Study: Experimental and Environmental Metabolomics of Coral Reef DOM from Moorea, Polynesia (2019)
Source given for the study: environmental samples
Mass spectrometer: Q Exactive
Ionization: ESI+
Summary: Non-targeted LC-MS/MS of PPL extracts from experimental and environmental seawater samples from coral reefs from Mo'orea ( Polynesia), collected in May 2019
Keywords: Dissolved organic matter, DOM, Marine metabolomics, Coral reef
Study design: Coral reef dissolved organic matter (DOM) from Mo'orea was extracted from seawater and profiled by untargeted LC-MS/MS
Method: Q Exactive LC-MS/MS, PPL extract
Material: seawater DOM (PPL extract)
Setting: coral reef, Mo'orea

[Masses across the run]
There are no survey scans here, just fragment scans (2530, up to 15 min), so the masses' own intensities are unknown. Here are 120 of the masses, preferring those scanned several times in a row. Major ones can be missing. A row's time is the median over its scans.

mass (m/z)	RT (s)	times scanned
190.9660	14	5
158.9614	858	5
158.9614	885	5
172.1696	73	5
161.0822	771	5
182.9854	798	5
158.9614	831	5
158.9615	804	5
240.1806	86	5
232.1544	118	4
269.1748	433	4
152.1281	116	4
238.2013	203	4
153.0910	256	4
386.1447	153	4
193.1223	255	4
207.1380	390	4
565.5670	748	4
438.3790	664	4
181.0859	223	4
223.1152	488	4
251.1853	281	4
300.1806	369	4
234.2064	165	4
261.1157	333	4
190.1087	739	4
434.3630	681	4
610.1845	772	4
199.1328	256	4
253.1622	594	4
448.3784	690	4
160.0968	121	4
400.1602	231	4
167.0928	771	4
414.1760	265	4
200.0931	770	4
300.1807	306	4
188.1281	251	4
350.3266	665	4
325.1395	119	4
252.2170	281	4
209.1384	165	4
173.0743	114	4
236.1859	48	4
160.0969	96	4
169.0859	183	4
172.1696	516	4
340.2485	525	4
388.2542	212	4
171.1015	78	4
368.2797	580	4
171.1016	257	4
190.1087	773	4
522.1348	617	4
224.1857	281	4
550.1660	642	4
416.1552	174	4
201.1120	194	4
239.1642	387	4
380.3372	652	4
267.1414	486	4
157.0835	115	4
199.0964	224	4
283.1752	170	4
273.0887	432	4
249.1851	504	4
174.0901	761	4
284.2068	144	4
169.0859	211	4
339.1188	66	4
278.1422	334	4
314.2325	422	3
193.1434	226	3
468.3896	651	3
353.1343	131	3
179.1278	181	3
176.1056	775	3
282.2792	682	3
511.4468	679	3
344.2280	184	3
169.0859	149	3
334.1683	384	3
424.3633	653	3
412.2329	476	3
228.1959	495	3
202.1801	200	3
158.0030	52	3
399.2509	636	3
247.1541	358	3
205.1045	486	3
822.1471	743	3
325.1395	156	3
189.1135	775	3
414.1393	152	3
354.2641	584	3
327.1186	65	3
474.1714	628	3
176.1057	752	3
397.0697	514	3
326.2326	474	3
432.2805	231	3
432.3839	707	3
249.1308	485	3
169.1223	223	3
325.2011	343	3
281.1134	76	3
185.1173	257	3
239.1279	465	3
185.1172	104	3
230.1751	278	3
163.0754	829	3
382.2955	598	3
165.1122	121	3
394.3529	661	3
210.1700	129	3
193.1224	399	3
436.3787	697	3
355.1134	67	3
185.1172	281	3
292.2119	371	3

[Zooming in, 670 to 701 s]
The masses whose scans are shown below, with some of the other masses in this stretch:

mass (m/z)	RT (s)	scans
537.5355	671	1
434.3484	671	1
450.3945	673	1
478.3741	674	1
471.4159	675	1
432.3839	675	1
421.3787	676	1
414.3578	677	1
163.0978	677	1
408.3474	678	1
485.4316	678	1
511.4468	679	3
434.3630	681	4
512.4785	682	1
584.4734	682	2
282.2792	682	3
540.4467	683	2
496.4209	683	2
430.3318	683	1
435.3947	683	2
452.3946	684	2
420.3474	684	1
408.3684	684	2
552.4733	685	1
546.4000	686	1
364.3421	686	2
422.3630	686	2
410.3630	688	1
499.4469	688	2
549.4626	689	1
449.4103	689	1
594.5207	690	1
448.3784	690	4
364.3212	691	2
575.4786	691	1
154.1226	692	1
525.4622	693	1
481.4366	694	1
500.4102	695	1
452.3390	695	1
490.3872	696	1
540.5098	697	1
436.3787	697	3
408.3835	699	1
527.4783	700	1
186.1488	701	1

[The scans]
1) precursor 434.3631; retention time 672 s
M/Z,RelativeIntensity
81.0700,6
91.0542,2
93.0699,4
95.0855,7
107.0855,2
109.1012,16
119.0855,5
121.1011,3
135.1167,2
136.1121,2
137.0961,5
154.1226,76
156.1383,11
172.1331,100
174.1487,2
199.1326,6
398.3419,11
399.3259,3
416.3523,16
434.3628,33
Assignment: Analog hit: FA 18:2 amide of gamma-aminobutyric acid | [M+H]+ | delta +68.0626 | +C5H8. That gives C27H47NO3 ([M+H]+). The scaffold is a hypothesis.
Peak assignments: 434.3628 = C27H48NO3+ (precursor) | 172.1331 = C9H18NO2+ | 154.1226 = C9H16NO+ | 135.1167 = C10H15+ | 119.0855 = C9H11+ | 109.1012 = C8H13+ | 107.0855 = C8H11+ | 95.0855 = C7H11+ | 93.0699 = C7H9+ | 91.0542 = C7H7+ | 81.0700 = C6H9+

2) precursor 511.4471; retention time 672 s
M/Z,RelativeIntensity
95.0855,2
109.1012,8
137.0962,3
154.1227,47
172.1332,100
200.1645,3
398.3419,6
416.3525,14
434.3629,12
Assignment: The ion is C30H59N2O4+.
Peak assignments: 434.3629 = C27H48NO3+ | 416.3525 = C27H46NO2+ | 398.3419 = C27H44NO+ | 172.1332 = C9H18NO2+ | 154.1227 = C9H16NO+ | 109.1012 = C8H13+

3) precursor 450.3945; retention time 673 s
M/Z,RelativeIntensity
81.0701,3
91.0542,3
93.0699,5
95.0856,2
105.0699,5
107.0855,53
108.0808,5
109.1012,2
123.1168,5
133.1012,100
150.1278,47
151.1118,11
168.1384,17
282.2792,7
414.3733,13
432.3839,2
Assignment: Likely formula C28H51NO3 ([M+H]+, ion C28H52NO3+).
Peak assignments: 414.3733 = C28H48NO+ (2 H2O lost) | 282.2792 = C18H36NO+ | 168.1384 = C10H18NO+ | 151.1118 = C10H15O+ | 150.1278 = C10H16N+ | 133.1012 = C10H13+ | 123.1168 = C9H15+ | 108.0808 = C7H10N+ | 107.0855 = C8H11+ | 105.0699 = C8H9+ | 93.0699 = C7H9+

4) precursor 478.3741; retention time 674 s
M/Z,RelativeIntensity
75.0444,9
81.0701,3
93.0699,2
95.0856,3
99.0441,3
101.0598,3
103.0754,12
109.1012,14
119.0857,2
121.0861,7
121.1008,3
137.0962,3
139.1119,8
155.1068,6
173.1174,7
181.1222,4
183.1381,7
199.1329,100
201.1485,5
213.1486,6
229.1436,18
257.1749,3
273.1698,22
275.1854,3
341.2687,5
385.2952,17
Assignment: Likely formula C25H48O7 ([M+NH4]+, ion C25H52NO7+).
Peak assignments: 385.2952 = C22H41O5+ | 229.1436 = C12H21O4+ | 213.1486 = C12H21O3+ | 201.1485 = C11H21O3+ | 199.1329 = C11H19O3+ | 183.1381 = C11H19O2+ | 181.1222 = C11H17O2+ | 173.1174 = C9H17O3+ | 155.1068 = C9H15O2+ | 139.1119 = C9H15O+ | 109.1012 = C8H13+ | 103.0754 = C5H11O2+ | 75.0444 = C3H7O2+

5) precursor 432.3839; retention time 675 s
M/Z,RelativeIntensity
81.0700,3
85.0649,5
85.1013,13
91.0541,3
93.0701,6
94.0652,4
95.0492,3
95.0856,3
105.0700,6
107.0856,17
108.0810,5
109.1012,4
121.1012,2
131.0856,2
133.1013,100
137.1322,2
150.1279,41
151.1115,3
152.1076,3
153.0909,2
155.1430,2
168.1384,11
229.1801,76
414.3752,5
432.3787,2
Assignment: Appears at about the same time as scan 3, and the two masses fit one molecule, C28H51NO3, as [M+H]+ there and [M+H-H2O]+ here. So this ion is probably C28H50NO2+.
Peak assignments: 432.3787 = C28H50NO2+ (precursor) | 168.1384 = C10H18NO+ | 150.1279 = C10H16N+ | 133.1013 = C10H13+ | 109.1012 = C8H13+ | 108.0810 = C7H10N+ | 107.0856 = C8H11+ | 105.0700 = C8H9+ | 93.0701 = C7H9+ | 85.1013 = C6H13+ | 85.0649 = C5H9O+

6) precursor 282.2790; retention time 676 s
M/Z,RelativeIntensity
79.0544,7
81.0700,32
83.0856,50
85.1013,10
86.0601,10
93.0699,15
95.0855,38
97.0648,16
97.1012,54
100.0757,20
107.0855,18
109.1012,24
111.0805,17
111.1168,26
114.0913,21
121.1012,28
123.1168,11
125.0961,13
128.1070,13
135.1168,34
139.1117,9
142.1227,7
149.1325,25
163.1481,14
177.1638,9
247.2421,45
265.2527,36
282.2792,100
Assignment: The ion is C18H36NO+.
Peak assignments: 282.2792 = C18H36NO+ (precursor) | 265.2527 = C18H33O+ (NH3 lost) | 247.2421 = C18H31+ (H2O + NH3 lost) | 149.1325 = C11H17+ | 142.1227 = C8H16NO+ | 139.1117 = C9H15O+ | 135.1168 = C10H15+ | 128.1070 = C7H14NO+ | 125.0961 = C8H13O+ | 123.1168 = C9H15+ | 114.0913 = C6H12NO+ | 111.1168 = C8H15+ | 111.0805 = C7H11O+ | 109.1012 = C8H13+ | 107.0855 = C8H11+ | 100.0757 = C5H10NO+ | 97.1012 = C7H13+ | 97.0648 = C6H9O+ | 95.0855 = C7H11+ | 93.0699 = C7H9+ | 86.0601 = C4H8NO+ | 85.1013 = C6H13+ | 83.0856 = C6H11+ | 81.0700 = C6H9+ | 79.0544 = C6H7+

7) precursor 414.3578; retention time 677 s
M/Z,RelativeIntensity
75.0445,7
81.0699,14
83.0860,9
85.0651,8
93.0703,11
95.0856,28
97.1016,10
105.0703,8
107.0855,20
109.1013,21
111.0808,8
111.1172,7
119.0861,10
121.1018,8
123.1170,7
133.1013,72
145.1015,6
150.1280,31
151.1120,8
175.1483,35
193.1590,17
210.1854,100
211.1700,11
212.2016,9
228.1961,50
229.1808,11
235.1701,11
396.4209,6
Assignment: Ion formula probably C24H48NO4+.
Peak assignments: 229.1808 = C13H25O3+ | 228.1961 = C13H26NO2+ | 212.2016 = C13H26NO+ | 211.1700 = C13H23O2+ | 210.1854 = C13H24NO+ | 193.1590 = C13H21O+ | 175.1483 = C13H19+ | 151.1120 = C10H15O+ | 150.1280 = C10H16N+ | 145.1015 = C11H13+ | 133.1013 = C10H13+ | 123.1170 = C9H15+ | 119.0861 = C9H11+ | 111.1172 = C8H15+ | 111.0808 = C7H11O+ | 109.1013 = C8H13+ | 107.0855 = C8H11+ | 105.0703 = C8H9+ | 97.1016 = C7H13+ | 95.0856 = C7H11+ | 93.0703 = C7H9+ | 85.0651 = C5H9O+ | 83.0860 = C6H11+ | 81.0699 = C6H9+ | 75.0445 = C3H7O2+

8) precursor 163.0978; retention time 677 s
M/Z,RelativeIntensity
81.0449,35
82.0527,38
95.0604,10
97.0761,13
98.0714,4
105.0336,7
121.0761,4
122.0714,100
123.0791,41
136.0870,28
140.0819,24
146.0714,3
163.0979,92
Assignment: The ion is C8H11N4+.
Peak assignments: 163.0979 = C8H11N4+ (precursor) | 136.0870 = C7H10N3+ (HCN lost) | 123.0791 = C6H9N3+• | 122.0714 = C6H8N3+ (C2H3N lost) | 97.0761 = C5H9N2+ (C3H2N2 lost) | 95.0604 = C5H7N2+ (C3H4N2 lost) | 81.0449 = C4H5N2+ (C4H6N2 lost)

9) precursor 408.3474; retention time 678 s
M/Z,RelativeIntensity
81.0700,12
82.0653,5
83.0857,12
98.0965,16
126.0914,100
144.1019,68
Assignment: Likely formula C25H45NO3 ([M+H]+, ion C25H46NO3+).
Peak assignments: 144.1019 = C7H14NO2+ | 126.0914 = C7H12NO+ | 98.0965 = C6H12N+ | 83.0857 = C6H11+ | 82.0653 = C5H8N+ | 81.0700 = C6H9+

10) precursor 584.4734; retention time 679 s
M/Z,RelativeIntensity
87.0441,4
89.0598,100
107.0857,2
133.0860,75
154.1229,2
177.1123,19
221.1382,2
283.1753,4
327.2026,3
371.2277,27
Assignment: [M+NH4]+ of C30H62O9; a weak lead is CCCCCCCCCCCCCCOCCOCCOCCOCCOCCOCCOCCOCCO or something close to it.
Peak assignments: 371.2277 = C16H35O9+ | 177.1123 = C8H17O4+ | 133.0860 = C6H13O3+ | 89.0598 = C4H9O2+ | 87.0441 = C4H7O2+

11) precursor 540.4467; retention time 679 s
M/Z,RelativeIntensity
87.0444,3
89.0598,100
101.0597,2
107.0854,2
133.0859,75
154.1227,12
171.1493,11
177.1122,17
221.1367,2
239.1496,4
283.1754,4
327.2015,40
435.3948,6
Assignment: [M+NH4]+ of C28H58O8; a weak lead is CCCCCCCCCCCCCCOCCOCCOCCOCCOCCOCCOCCO or something close to it.
Peak assignments: 327.2015 = C14H31O8+ | 283.1754 = C12H27O7+ | 154.1227 = C9H16NO+

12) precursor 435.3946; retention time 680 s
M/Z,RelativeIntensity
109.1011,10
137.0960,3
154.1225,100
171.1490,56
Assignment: The ion is C27H51N2O2+.
Peak assignments: 171.1490 = C9H19N2O+ | 154.1225 = C9H16NO+ | 109.1011 = C8H13+

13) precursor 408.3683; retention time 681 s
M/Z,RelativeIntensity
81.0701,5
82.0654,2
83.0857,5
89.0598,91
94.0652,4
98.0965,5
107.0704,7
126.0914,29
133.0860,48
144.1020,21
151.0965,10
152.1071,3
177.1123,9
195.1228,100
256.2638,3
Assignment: The ion is C22H50NO5+. Likely class: Organooxygen compounds.
Peak assignments: 195.1228 = C8H19O5+ | 151.0965 = C6H15O4+ | 107.0704 = C4H11O3+ | 83.0857 = C6H11+ | 81.0701 = C6H9+

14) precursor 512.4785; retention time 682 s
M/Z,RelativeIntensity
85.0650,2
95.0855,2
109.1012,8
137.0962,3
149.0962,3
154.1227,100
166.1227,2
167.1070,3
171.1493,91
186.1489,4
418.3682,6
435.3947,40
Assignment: Candidate ion formulas, none certain: C30H62N3O3+ 0.52. If right, neutral C30H61N3O3, [M+H]+. Assuming C30H62N3O3+: fragment formulas: 435.3947 C27H51N2O2+, 171.1493 C9H19N2O+, 154.1227 C9H16NO+, 109.1012 C8H13+.

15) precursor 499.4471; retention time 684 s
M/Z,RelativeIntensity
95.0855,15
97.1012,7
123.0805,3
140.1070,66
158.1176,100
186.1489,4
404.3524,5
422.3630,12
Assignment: Ion formula probably C29H59N2O4+.
Peak assignments: 422.3630 = C26H48NO3+ | 404.3524 = C26H46NO2+ | 158.1176 = C8H16NO2+ | 140.1070 = C8H14NO+ | 97.1012 = C7H13+ | 95.0855 = C7H11+

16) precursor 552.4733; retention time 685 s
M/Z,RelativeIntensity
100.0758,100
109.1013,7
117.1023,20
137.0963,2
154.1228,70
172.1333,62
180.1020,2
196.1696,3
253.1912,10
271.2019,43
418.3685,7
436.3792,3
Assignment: Ion formula probably C32H62N3O4+. This ion alone may not settle the call.
Peak assignments: 418.3685 = C27H48NO2+ | 271.2019 = C14H27N2O3+ | 253.1912 = C14H25N2O2+ | 172.1333 = C9H18NO2+ | 154.1228 = C9H16NO+ | 117.1023 = C5H13N2O+ | 109.1013 = C8H13+ | 100.0758 = C5H10NO+

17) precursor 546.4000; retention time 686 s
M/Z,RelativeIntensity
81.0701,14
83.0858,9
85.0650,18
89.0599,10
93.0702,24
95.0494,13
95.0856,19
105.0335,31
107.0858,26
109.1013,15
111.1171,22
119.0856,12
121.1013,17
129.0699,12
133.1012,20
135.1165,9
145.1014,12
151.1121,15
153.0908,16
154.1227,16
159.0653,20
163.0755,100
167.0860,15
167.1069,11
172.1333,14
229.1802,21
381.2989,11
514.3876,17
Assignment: Ion formula probably C29H56NO8+. This scan alone may not settle the call.
Peak assignments: 229.1802 = C13H25O3+ | 172.1333 = C9H18NO2+ | 167.1069 = C10H15O2+ | 167.0860 = C13H11+ | 163.0755 = C10H11O2+ | 159.0653 = C7H11O4+ | 154.1227 = C9H16NO+ | 153.0908 = C9H13O2+ | 151.1121 = C10H15O+ | 145.1014 = C11H13+ | 135.1165 = C10H15+ | 133.1012 = C10H13+ | 129.0699 = C10H9+ | 119.0856 = C9H11+ | 111.1171 = C8H15+ | 109.1013 = C8H13+ | 107.0858 = C8H11+ | 105.0335 = C7H5O+ | 95.0856 = C7H11+ | 95.0494 = C6H7O+ | 93.0702 = C7H9+ | 85.0650 = C5H9O+ | 83.0858 = C6H11+ | 81.0701 = C6H9+

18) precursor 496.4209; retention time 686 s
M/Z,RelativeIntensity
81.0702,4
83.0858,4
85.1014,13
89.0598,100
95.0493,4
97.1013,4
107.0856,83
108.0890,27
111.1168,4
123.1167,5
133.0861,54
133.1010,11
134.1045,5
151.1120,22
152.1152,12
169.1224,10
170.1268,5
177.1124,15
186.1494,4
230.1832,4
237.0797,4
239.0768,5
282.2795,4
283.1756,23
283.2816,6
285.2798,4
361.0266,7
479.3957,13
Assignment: [M+NH4]+ of C26H54O7; a weak lead is 3,6,9,12,15,18-Hexaoxadotriacontan-1-ol, CCCCCCCCCCCCCCOCCOCCOCCOCCOCCOCCO or something close to it.
Peak assignments: 479.3957 = C26H55O7+ (NH3 lost) | 283.1756 = C12H27O7+ | 186.1494 = C10H20NO2+ | 169.1224 = C10H17O2+ | 151.1120 = C10H15O+ | 133.1010 = C10H13+ | 123.1167 = C9H15+ | 111.1168 = C8H15+ | 107.0856 = C8H11+ | 97.1013 = C7H13+ | 95.0493 = C6H7O+ | 85.1014 = C6H13+ | 81.0702 = C6H9+
Chance of each structure for C26H54O7 [M+NH4]+: 3,6,9,12,15,18-Hexaoxadotriacontan-1-ol, CCCCCCCCCCCCCCOCCOCCOCCOCCOCCOCCO, p=27% | none of these, p=73%

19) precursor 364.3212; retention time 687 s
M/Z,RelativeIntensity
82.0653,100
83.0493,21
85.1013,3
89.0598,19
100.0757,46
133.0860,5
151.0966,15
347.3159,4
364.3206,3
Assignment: The ion is C23H42NO2+. This scan alone may not settle the call.
Peak assignments: 364.3206 = C23H42NO2+ (precursor) | 100.0757 = C5H10NO+ | 83.0493 = C5H7O+ | 82.0653 = C5H8N+

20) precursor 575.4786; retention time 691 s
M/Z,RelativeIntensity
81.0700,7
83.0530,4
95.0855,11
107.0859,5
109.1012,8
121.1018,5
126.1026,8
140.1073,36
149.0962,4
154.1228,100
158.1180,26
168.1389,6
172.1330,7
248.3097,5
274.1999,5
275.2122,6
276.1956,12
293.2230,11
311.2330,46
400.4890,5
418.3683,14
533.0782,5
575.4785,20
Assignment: Candidate ion formulas, none certain: C35H63N2O4+ 0.80. Assuming C35H63N2O4+: assigned ions: 418.3683 C27H48NO2+, 311.2330 C17H31N2O3+, 293.2230 C17H29N2O2+, 276.1956 C17H26NO2+, 275.2122 C17H27N2O+, 172.1330 C9H18NO2+, 168.1389 C10H18NO+, 158.1180 C8H16NO2+, 154.1228 C9H16NO+, 149.0962 C10H13O+, 140.1073 C8H14NO+, 109.1012 C8H13+, 107.0859 C8H11+, 95.0855 C7H11+, 81.0700 C6H9+.

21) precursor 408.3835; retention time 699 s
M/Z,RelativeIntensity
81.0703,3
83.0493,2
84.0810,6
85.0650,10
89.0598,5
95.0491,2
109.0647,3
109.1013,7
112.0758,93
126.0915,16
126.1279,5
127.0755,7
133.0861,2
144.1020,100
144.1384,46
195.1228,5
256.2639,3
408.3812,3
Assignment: Ion formula probably C26H50NO2+.
Peak assignments: 408.3812 = C26H50NO2+ (precursor) | 144.1384 = C8H18NO+ | 144.1020 = C7H14NO2+ | 127.0755 = C7H11O2+ | 126.1279 = C8H16N+ | 126.0915 = C7H12NO+ | 112.0758 = C6H10NO+ | 109.1013 = C8H13+ | 85.0650 = C5H9O+ | 84.0810 = C5H10N+

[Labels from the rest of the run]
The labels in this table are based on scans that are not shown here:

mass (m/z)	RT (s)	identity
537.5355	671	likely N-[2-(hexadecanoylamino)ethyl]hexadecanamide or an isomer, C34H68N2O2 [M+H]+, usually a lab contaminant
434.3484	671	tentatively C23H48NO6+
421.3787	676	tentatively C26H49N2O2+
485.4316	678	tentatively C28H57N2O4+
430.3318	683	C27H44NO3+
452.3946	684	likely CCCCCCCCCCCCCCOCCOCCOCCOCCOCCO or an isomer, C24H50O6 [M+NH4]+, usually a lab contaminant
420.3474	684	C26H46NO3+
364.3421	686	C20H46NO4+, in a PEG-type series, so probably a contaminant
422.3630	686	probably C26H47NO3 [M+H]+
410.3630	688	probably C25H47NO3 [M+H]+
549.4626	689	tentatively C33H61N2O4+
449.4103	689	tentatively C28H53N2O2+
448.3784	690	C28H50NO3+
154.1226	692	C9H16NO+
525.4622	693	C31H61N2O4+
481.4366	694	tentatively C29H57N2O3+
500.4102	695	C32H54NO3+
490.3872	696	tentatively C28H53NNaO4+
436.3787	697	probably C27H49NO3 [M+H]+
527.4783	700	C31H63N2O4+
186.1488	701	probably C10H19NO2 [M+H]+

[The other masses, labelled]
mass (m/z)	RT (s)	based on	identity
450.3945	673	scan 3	probably C28H51NO3 [M+H]+
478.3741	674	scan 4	probably C25H48O7 [M+NH4]+
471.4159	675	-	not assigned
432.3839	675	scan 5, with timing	probably [M+H-H2O]+ of the molecule that gives 450.3945 (C28H51NO3)
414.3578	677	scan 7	tentatively C24H48NO4+
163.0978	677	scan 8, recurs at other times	C8H11N4+ (perhaps background, or a peak's tail)
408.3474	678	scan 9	probably C25H45NO3 [M+H]+
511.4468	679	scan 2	C30H59N2O4+
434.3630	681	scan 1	probably C27H47NO3 [M+H]+
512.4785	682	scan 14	not assigned
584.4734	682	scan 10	tentatively CCCCCCCCCCCCCCOCCOCCOCCOCCOCCOCCOCCOCCO or an isomer, C30H62O9 [M+NH4]+, usually a lab contaminant
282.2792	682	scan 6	C18H36NO+
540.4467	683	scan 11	tentatively CCCCCCCCCCCCCCOCCOCCOCCOCCOCCOCCOCCO or an isomer, C28H58O8 [M+NH4]+, usually a lab contaminant
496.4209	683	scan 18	tentatively 3,6,9,12,15,18-Hexaoxadotriacontan-1-ol or an isomer, C26H54O7 [M+NH4]+, usually a lab contaminant
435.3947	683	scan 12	C27H51N2O2+
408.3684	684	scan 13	C22H50NO5+, in a PEG-type series, so probably a contaminant
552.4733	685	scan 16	tentatively C32H62N3O4+
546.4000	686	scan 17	tentatively C29H56NO8+
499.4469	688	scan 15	tentatively C29H59N2O4+
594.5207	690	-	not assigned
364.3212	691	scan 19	probably C23H42NO2+
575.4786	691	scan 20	not assigned
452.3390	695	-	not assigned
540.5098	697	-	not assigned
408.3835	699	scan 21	tentatively C26H50NO2+

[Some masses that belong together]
- At 673 s, 2 masses probably come from one molecule, C28H51NO3: 450.3945 [M+H]+ and 432.3839 [M+H-H2O]+.